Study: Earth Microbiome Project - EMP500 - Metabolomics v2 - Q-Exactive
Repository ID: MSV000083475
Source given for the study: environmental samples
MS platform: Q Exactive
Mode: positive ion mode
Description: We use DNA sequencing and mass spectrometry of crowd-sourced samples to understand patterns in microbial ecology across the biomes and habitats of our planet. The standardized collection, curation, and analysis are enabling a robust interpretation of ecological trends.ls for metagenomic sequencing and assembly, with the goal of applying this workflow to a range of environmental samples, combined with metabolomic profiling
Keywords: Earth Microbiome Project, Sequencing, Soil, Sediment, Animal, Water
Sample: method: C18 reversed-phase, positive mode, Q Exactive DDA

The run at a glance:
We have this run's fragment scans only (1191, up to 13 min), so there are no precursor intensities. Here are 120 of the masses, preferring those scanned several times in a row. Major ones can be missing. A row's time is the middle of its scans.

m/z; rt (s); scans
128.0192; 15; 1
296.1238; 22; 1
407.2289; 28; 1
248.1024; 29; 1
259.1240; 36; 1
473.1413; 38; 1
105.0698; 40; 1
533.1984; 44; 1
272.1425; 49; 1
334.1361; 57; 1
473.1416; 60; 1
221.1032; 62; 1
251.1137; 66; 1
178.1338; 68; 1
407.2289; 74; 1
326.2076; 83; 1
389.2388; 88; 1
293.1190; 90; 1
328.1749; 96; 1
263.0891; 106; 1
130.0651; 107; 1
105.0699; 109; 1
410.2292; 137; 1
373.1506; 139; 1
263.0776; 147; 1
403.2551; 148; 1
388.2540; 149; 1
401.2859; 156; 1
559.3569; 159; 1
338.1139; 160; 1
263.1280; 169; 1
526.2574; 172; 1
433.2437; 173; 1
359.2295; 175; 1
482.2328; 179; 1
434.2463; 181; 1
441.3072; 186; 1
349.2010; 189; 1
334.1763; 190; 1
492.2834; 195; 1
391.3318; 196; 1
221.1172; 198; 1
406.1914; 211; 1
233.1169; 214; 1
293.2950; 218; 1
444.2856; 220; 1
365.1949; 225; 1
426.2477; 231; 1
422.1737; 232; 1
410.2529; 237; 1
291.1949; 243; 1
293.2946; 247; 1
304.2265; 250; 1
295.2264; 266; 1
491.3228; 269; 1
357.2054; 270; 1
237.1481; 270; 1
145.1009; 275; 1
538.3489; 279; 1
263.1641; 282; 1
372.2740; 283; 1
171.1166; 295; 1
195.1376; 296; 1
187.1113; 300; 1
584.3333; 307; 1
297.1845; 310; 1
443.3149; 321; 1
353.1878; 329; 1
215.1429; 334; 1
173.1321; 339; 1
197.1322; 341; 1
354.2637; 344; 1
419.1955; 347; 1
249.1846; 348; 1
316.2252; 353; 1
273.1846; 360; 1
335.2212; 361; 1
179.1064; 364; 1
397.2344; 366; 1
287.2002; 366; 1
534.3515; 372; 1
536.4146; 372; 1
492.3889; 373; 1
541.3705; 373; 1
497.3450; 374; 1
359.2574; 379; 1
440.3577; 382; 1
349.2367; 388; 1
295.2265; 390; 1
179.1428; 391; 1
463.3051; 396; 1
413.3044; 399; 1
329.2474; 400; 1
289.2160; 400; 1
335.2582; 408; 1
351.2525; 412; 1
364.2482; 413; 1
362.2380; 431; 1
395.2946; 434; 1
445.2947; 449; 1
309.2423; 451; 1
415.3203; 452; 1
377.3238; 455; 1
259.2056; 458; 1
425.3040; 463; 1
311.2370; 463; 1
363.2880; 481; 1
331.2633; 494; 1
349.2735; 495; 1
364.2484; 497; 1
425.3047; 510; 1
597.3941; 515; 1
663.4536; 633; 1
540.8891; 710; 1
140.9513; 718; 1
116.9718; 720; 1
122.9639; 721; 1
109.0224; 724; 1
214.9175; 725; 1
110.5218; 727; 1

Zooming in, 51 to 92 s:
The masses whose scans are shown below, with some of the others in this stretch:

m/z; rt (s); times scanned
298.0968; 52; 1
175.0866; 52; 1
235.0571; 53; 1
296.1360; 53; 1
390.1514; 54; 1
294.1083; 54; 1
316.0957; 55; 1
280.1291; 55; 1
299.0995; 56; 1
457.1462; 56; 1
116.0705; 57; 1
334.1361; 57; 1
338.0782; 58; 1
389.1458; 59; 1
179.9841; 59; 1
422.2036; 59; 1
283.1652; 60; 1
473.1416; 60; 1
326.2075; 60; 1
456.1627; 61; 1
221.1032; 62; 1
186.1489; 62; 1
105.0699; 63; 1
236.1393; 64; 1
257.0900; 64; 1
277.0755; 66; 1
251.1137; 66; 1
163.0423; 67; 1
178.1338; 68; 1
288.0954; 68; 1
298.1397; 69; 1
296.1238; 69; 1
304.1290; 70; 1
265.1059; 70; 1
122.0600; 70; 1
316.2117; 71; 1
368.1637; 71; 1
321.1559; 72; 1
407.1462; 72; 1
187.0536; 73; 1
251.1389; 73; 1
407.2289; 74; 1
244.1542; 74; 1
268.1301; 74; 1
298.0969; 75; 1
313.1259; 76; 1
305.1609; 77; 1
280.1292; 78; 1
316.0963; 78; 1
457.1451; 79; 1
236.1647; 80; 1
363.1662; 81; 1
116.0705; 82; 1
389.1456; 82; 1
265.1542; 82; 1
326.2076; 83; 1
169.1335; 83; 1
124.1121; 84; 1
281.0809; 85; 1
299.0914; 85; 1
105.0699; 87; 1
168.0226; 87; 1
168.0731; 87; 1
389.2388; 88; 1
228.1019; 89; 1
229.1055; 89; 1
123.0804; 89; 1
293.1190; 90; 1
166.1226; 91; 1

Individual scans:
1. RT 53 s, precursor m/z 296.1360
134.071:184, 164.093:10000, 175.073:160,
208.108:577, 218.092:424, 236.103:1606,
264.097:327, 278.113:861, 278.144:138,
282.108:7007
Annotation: Mass differences fit C5H8O4 to 164.093. By mass alone: 164.093 C7H10N5+.

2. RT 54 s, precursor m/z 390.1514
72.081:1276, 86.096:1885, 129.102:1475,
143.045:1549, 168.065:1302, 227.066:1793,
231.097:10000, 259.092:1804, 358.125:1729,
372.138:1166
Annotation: Mass differences fit CH4O to 358.125. By mass alone: 168.065 C8H10NO3+, 143.045 C5H7N2O3+, 129.102 C6H13N2O+, 86.096 C5H12N+, 72.081 C4H10N+. Candidate ion formulas, none certain: C15H24N3O9+, score 0.44; C16H20N7O5+, score 0.26.

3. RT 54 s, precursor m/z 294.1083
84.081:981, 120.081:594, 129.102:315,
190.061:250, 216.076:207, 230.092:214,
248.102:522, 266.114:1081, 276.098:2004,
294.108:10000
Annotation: The ion is C13H16N3O5+. Estimated probability 0.99.
Annotated peaks: 84.081: C5H10N+ | 120.081: C8H10N+ (loss of C5H6N2O5) | 190.061: C9H8N3O2+ (loss of C4H8O3) | 216.076: C11H10N3O2+ (loss of C2H6O3) | 230.092: C12H12N3O2+ (loss of CH2O2 + H2O) | 266.114: C12H16N3O4+ (loss of CO) | 276.098: C13H14N3O4+ (loss of H2O) | 294.108: precursor

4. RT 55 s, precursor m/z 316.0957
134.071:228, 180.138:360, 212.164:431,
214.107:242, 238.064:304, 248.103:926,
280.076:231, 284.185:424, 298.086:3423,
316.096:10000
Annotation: Mass differences fit H2O to 298.086. Candidate ion formulas, none certain: C12H18N3O5S+, score 0.86. If right, neutral C12H17N3O5S, [M+H]+. Under C12H18N3O5S+: assigned product ions: 298.086 C12H16N3O4S+, 280.076 C12H14N3O3S+, 248.103 C12H14N3O3+, 238.064 C10H12N3O2S+, 214.107 C10H16NO4+, 180.138 C11H18NO+, 134.071 C7H8N3+.

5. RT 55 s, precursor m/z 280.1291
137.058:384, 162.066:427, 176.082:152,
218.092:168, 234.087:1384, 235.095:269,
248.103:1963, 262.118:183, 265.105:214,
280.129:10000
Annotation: The ion is C13H18N3O4+. Estimated probability 0.95.
Annotated peaks: 137.058: C6H7N3O+• | 162.066: C8H8N3O+ (loss of C5H10O3) | 176.082: C9H10N3O+ (loss of C4H8O3) | 218.092: C11H12N3O2+ (loss of C2H6O2) | 234.087: C11H12N3O3+ (loss of C2H6O) | 235.095: C11H13N3O3+• | 248.103: C12H14N3O3+ (loss of CH4O) | 262.118: C13H16N3O3+ (loss of H2O) | 265.105: C12H15N3O4+• | 280.129: precursor

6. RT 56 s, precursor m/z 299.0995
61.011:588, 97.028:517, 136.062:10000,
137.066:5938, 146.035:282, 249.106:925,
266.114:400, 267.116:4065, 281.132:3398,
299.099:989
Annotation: By mass alone: 136.062 C5H6N5+, 97.028 C5H5O2+.

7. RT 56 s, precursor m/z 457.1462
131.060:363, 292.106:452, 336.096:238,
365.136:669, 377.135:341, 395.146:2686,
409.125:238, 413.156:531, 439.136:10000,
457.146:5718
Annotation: Mass differences fit H2O to 439.136.

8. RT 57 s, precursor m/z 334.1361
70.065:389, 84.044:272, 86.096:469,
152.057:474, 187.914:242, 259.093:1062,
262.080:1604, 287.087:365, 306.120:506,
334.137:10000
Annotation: By mass alone: 86.096 C5H12N+, 84.044 C4H6NO+, 70.065 C4H8N+.

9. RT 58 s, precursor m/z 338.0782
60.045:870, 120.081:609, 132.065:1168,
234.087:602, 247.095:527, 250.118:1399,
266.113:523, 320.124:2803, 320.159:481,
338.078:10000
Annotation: By mass alone: 132.065 C5H10NO3+, 120.081 C8H10N+, 60.045 C2H6NO+.

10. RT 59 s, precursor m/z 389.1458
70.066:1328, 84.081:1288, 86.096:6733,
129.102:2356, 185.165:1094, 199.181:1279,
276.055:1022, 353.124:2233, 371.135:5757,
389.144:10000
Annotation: Mass differences fit H2O to 371.135, 2 H2O to 353.124. By mass alone: 129.102 C6H13N2O+, 86.096 C5H12N+, 84.081 C5H10N+, 70.066 C4H8N+.

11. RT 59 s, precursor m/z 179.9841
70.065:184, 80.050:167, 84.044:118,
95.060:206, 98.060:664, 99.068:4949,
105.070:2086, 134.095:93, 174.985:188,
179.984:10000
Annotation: No annotation.

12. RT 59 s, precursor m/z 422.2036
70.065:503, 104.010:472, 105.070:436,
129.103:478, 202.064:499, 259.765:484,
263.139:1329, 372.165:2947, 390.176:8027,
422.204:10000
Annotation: Mass differences fit CH4O to 390.176. By mass alone: 129.103 C6H13N2O+, 105.070 C8H9+, 70.065 C4H8N+. Candidate ion formulas, none certain: C19H28N5O6+, score 0.16.

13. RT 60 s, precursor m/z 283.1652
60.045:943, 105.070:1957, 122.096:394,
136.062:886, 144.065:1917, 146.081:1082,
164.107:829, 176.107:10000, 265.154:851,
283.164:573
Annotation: Likely formula C14H22N2O4 ([M+H]+, ion C14H23N2O4+). Estimated probability 0.70.
Annotated peaks: 60.045: C2H6NO+ | 105.070: C8H9+ (loss of C6H14N2O4) | 144.065: C6H10NO3+ (loss of C8H13NO) | 146.081: C6H12NO3+ (loss of C8H11NO) | 164.107: C10H14NO+ (loss of C4H9NO3) | 176.107: C11H14NO+ (loss of C3H9NO3) | 265.154: C14H21N2O3+ (loss of H2O) | 283.164: precursor

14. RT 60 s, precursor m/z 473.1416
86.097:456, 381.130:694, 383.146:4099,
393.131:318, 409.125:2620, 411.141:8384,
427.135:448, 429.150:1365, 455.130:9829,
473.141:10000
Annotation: Best ion formula, uncertain: C22H26NaO10+. Estimated probability 0.53.
Annotated peaks: 381.130: C20H22NaO6+ (loss of C2H4O4) | 383.146: C20H24NaO6+ (loss of C2H2O4) | 409.125: C21H22NaO7+ (loss of CH2O2 + H2O) | 411.141: C21H24NaO7+ (loss of CH2O3) | 427.135: C21H24NaO8+ (loss of CH2O2) | 429.150: C21H26NaO8+ (loss of CO2) | 455.130: C22H24NaO9+ (loss of H2O) | 473.141: precursor

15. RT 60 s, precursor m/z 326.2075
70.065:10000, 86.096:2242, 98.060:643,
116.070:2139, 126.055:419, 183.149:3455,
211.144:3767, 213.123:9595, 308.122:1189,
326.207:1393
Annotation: Tentatively Ile-Pro-Pro, CCC(C)C(N)C(=O)N1CCCC1C(=O)N1CCCC1C(=O)O or a related isomer (C16H27N3O4, [M+H]+). Estimated probability 0.57. Class: Polypeptides.
Annotated peaks: 70.065: C4H8N+ | 86.096: C5H12N+ | 98.060: C5H8NO+ | 116.070: C5H10NO2+ | 126.055: C6H8NO2+ | 183.149: C10H19N2O+ (loss of C6H9NO3) | 211.144: C11H19N2O2+ (loss of C5H9NO2) | 213.123: C10H17N2O3+ (loss of C6H11NO) | 326.207: precursor

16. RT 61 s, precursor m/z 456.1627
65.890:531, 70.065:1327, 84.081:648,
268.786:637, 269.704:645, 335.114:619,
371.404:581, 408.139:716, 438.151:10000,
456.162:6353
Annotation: Mass differences fit H2O to 438.151. By mass alone: 84.081 C5H10N+, 70.065 C4H8N+.

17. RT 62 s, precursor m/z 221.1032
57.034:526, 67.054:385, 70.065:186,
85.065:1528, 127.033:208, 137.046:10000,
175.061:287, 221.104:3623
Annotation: Best ion formula, uncertain: C10H13N4O2+. Estimated probability 0.84. Class: Imidazopyrimidines.
Annotated peaks: 57.034: C3H5O+ (loss of C7H8N4O) | 85.065: C5H9O+ (loss of C5H4N4O) | 137.046: C5H5N4O+ (loss of C5H8O) | 221.104: precursor

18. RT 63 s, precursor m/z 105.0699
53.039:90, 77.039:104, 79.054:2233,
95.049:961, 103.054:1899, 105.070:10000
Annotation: The ion is C8H9+.

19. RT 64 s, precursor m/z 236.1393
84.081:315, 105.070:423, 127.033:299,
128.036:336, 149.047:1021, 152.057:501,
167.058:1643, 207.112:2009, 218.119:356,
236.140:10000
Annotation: By mass alone: 105.070 C8H9+, 84.081 C5H10N+.

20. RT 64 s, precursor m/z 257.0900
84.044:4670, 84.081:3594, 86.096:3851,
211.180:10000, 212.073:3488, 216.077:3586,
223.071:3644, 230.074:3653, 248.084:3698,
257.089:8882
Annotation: By mass alone: 86.096 C5H12N+, 84.081 C5H10N+, 84.044 C4H6NO+.

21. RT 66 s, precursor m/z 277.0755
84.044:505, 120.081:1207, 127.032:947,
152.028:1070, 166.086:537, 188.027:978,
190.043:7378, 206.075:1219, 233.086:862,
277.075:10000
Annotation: Likely formula C12H12N4O2S ([M+H]+, ion C12H13N4O2S+). Estimated probability 0.81.
Chance of each structure for C12H12N4O2S [M+H]+: O=C1OCC2CN(c3ncnc4sccc34)CCN12 (40%) | other (60%)
Annotated peaks: 84.044: C4H6NO+ (loss of C8H7N3OS) | 120.081: C8H10N+ (loss of C4H3N3O2S) | 127.032: C5H7N2S+ (loss of C7H6N2O2) | 152.028: C6H6N3S+ (loss of C6H7NO2) | 188.027: C9H6N3S+ (loss of C3H7NO2) | 190.043: C9H8N3S+ (loss of C3H5NO2) | 206.075: C10H12N3S+ (loss of C2HNO2) | 233.086: C11H13N4S+ (loss of CO2) | 277.075: precursor

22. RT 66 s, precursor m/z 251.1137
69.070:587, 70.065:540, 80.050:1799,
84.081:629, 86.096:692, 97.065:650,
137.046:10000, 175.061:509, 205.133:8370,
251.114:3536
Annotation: Likely formula C11H14N4O3 ([M+H]+, ion C11H15N4O3+). Estimated probability 0.71.
Annotated peaks: 69.070: C5H9+ (loss of C6H6N4O3) | 70.065: C4H8N+ (loss of C7H7N3O3) | 80.050: C5H6N+ (loss of C6H9N3O3) | 84.081: C5H10N+ (loss of C6H5N3O3) | 86.096: C5H12N+ (loss of C6H3N3O3) | 97.065: C6H9O+ (loss of C5H6N4O2) | 137.046: C5H5N4O+ (loss of C6H10O2) | 175.061: C8H7N4O+ (loss of C3H8O2) | 251.114: precursor

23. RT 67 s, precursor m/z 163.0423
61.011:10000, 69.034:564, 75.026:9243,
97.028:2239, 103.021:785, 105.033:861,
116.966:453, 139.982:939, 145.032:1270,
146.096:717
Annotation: Tentatively 5-methylsulfanyl-3-oxopentanoic acid, CSCCC(=O)CC(=O)O (C6H10O3S, [M+H]+). Estimated probability 0.55.
Chance of each structure for C6H10O3S [M+H]+: 5-methylsulfanyl-3-oxopentanoic acid, CSCCC(=O)CC(=O)O (55%) | 1,2-dihydroxy-5-(methylthio)pent-1-en-3-one, CSCCC(=O)C(O)=CO (13%) | other (32%)
Annotated peaks: 61.011: C2H5S+ (loss of C4H6O3) | 69.034: C4H5O+ (loss of C2H6O2S) | 75.026: C3H7S+ (loss of C3H4O3) | 97.028: C5H5O2+ | 103.021: C4H7OS+ (loss of C2H4O2) | 145.032: C6H9O2S+ (loss of H2O)

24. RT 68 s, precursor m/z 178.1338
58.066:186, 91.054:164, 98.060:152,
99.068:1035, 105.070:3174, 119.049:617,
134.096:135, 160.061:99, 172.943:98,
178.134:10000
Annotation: Best ion formula, uncertain: C10H16N3+. This spectrum alone may not be enough to confirm it. Estimated probability 0.68.
Chance of each structure for C10H15N3 [M+H]+: Bethanidine, CN=C(NC)NCc1ccccc1 (23%) | other (77%)
Annotated peaks: 58.066: C3H8N+ (loss of C7H8N2) | 91.054: C7H7+ (loss of C3H9N3) | 105.070: C8H9+ (loss of C2H7N3) | 134.096: C9H12N+ (loss of CH4N2) | 178.134: precursor

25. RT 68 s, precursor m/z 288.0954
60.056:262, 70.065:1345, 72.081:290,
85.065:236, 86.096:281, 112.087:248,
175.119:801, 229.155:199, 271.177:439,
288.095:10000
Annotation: Likely formula C12H15N3O4 ([M+Na]+, ion C12H15N3NaO4+). Another ion of the same compound would help confirm this. Estimated probability 0.83.
Annotated peaks: 70.065: C4H8N+ | 72.081: C4H10N+ | 85.065: C5H9O+ | 86.096: C5H12N+ | 112.087: C5H10N3+ (loss of C7H5NaO4) | 288.095: precursor

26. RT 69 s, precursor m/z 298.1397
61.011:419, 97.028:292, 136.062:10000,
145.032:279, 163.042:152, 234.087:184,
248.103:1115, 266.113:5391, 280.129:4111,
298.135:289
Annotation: Mass differences fit H2O to 280.129, CH4O to 266.113. By mass alone: 136.062 C5H6N5+.

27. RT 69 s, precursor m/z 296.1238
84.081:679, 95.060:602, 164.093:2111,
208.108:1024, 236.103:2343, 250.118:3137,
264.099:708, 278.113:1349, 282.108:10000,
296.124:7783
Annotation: Best ion formula, uncertain: C13H18N3O5+. This scan alone may not settle the call. Estimated probability 0.72.
Annotated peaks: 84.081: C5H10N+ | 95.060: C5H7N2+ | 164.093: C9H12N2O+• | 208.108: C10H14N3O2+ (loss of C3H4O3) | 236.103: C11H14N3O3+ (loss of C2H4O2) | 250.118: C12H16N3O3+ (loss of CH2O2) | 278.113: C13H16N3O4+ (loss of H2O) | 282.108: C12H16N3O5+ (loss of CH2) | 296.124: precursor

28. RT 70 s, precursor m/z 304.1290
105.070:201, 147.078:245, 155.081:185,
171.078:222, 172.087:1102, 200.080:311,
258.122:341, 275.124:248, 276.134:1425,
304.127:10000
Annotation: The ion is C15H18N3O4+. Estimated probability 0.99.
Annotated peaks: 105.070: C8H9+ (loss of C7H9N3O4) | 147.078: C8H9N3+• | 155.081: C7H11N2O2+ (loss of C8H7NO2) | 171.078: C10H9N3+• | 172.087: C10H10N3+ (loss of C5H8O4) | 276.134: C14H18N3O3+ (loss of CO) | 304.127: precursor

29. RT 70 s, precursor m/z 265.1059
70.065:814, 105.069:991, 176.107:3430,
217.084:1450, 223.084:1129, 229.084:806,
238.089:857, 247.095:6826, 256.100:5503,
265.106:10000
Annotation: Mass differences fit H2O to 247.095, 2 H2O to 229.084. By mass alone: 105.069 C8H9+, 70.065 C4H8N+.

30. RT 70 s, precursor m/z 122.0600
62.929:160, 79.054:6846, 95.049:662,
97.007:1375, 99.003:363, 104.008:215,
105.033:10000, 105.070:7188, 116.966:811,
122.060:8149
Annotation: The ion is C7H8NO+. Estimated probability 1.00. Class: Benzene and substituted derivatives.
Annotated peaks: 79.054: C6H7+ (loss of HNCO) | 95.049: C6H7O+ (loss of HCN) | 105.033: C7H5O+ (loss of NH3) | 122.060: precursor

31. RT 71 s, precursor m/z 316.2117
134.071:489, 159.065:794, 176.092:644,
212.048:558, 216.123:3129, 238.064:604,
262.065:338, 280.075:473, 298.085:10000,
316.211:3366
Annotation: Best ion formula, uncertain: C16H30NO5+.

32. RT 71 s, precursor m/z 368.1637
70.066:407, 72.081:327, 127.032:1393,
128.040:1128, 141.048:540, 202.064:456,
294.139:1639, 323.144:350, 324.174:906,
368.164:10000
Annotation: Mass differences fit CO2 to 324.174. By mass alone: 72.081 C4H10N+, 70.066 C4H8N+. Candidate ion formulas, none certain: C17H26N3O4S+, score 0.42.

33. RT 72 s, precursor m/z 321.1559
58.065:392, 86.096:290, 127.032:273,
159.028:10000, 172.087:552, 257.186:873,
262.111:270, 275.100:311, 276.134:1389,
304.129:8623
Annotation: Best ion formula, uncertain: C15H21N4O4+. Another ion of the same compound would help confirm this. Estimated probability 0.82.
Annotated peaks: 159.028: C4H5N3O4+• | 172.087: C10H10N3+ (loss of C5H11NO4) | 276.134: C14H18N3O3+ (loss of CH3NO) | 304.129: C15H18N3O4+ (loss of NH3)

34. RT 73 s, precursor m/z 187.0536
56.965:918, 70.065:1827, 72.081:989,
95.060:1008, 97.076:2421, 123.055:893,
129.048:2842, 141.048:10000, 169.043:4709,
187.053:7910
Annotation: Likely formula C7H10N2O2S ([M+H]+, ion C7H11N2O2S+). Estimated probability 0.94.
Annotated peaks: 70.065: C4H8N+ (loss of C3H3NO2S) | 72.081: C4H10N+ (loss of C3HNO2S) | 95.060: C5H7N2+ (loss of C2H4O2S) | 97.076: C5H9N2+ (loss of C2H2O2S) | 123.055: C6H7N2O+ (loss of CH4OS) | 129.048: C5H9N2S+ (loss of C2H2O2) | 141.048: C6H9N2S+ (loss of CH2O2) | 169.043: C7H9N2OS+ (loss of H2O) | 187.053: precursor

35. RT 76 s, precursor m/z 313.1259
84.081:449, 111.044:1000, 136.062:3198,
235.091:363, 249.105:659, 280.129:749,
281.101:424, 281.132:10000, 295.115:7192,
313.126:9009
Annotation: Mass differences fit H2O to 295.115. By mass alone: 136.062 C5H6N5+, 111.044 C6H7O2+.

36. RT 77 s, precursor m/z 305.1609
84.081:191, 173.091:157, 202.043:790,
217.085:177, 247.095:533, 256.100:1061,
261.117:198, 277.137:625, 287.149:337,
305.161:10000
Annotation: Mass differences fit H2O to 287.149. By mass alone: 84.081 C5H10N+.

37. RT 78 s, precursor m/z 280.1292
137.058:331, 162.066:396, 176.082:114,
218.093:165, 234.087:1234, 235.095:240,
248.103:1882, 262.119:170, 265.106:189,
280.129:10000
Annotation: The ion is C13H18N3O4+. Estimated probability 0.95.
Annotated peaks: 137.058: C6H7N3O+• | 162.066: C8H8N3O+ (loss of C5H10O3) | 176.082: C9H10N3O+ (loss of C4H8O3) | 218.093: C11H12N3O2+ (loss of C2H6O2) | 234.087: C11H12N3O3+ (loss of C2H6O) | 235.095: C11H13N3O3+• | 248.103: C12H14N3O3+ (loss of CH4O) | 262.119: C13H16N3O3+ (loss of H2O) | 265.106: C12H15N3O4+• | 280.129: precursor

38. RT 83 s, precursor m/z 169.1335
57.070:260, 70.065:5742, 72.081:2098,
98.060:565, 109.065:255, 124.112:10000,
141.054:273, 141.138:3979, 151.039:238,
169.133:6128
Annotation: The ion is C9H17N2O+. Estimated probability 1.00.
Annotated peaks: 70.065: C4H8N+ (loss of C5H9NO) | 72.081: C4H10N+ (loss of C5H7NO) | 98.060: C5H8NO+ (loss of C4H9N) | 124.112: C8H14N+ (loss of CH3NO) | 141.138: C8H17N2+ (loss of CO) | 169.133: precursor

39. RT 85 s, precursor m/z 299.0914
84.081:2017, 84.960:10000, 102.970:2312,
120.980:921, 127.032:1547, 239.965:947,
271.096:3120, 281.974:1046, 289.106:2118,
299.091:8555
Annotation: Likely calcium adduct ion: CaC11H19N2O5+. Estimated probability 0.66.

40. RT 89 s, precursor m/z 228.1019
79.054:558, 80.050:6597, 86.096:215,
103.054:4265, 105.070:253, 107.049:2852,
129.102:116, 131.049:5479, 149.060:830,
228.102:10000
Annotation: The ion is C14H14NO2+. Estimated probability 1.00.
Annotated peaks: 79.054: C6H7+ (loss of C8H7NO2) | 80.050: C5H6N+ (loss of C9H8O2) | 103.054: C8H7+ (loss of C6H7NO2) | 107.049: C7H7O+ (loss of C7H7NO) | 131.049: C9H7O+ (loss of C5H7NO) | 149.060: C9H9O2+ (loss of C5H5N) | 228.102: precursor

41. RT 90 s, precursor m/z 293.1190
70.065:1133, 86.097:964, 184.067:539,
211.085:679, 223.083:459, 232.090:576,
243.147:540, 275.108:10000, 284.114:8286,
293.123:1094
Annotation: Mass differences fit H2O to 275.108. By mass alone: 86.097 C5H12N+, 70.065 C4H8N+.

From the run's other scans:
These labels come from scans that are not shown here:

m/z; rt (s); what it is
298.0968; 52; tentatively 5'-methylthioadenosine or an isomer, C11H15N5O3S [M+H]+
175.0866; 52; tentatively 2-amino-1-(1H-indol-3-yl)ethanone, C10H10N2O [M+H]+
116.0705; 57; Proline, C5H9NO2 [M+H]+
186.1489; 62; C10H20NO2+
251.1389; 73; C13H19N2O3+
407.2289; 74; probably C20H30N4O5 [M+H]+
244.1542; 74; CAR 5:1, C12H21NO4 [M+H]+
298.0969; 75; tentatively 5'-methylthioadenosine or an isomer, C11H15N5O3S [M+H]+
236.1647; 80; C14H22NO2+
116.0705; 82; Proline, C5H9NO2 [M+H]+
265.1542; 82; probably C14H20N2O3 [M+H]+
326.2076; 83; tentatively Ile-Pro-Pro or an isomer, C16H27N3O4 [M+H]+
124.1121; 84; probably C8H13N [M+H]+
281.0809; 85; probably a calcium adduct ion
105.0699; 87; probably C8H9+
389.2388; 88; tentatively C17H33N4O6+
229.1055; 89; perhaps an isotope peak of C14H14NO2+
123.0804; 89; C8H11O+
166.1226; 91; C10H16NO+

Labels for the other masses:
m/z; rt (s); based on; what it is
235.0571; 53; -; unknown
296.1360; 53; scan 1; unknown
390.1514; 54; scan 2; unknown
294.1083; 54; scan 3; C13H16N3O5+
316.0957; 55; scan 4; unknown
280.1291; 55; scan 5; C13H18N3O4+
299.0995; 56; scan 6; unknown
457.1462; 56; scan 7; unknown
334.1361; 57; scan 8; unknown
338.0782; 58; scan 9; unknown
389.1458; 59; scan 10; unknown
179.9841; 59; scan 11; unknown
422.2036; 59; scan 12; unknown
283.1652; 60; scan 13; probably C14H22N2O4 [M+H]+
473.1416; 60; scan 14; tentatively C22H26NaO10+
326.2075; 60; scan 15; tentatively Ile-Pro-Pro or an isomer, C16H27N3O4 [M+H]+
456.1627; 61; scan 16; unknown
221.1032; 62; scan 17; tentatively C10H13N4O2+
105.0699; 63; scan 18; probably C8H9+
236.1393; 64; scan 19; unknown
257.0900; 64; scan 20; unknown
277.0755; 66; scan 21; probably C12H12N4O2S [M+H]+
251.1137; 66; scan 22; probably C11H14N4O3 [M+H]+
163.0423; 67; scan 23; tentatively 5-methylsulfanyl-3-oxopentanoic acid, C6H10O3S [M+H]+
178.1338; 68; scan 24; tentatively C10H16N3+
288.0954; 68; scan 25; probably C12H15N3O4 [M+Na]+
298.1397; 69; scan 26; unknown
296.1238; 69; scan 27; tentatively C13H18N3O5+
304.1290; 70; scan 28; C15H18N3O4+
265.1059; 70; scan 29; unknown
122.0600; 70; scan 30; C7H8NO+
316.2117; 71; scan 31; tentatively C16H30NO5+
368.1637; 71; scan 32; unknown
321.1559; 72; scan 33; tentatively C15H21N4O4+
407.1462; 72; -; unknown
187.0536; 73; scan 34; probably C7H10N2O2S [M+H]+
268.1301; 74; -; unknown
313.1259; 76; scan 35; unknown
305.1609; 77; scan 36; unknown
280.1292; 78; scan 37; C13H18N3O4+
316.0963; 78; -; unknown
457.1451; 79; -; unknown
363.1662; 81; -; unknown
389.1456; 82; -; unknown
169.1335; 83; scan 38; C9H17N2O+
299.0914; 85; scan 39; probably a calcium adduct ion
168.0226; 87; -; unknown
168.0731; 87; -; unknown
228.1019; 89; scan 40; C14H14NO2+
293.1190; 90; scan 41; unknown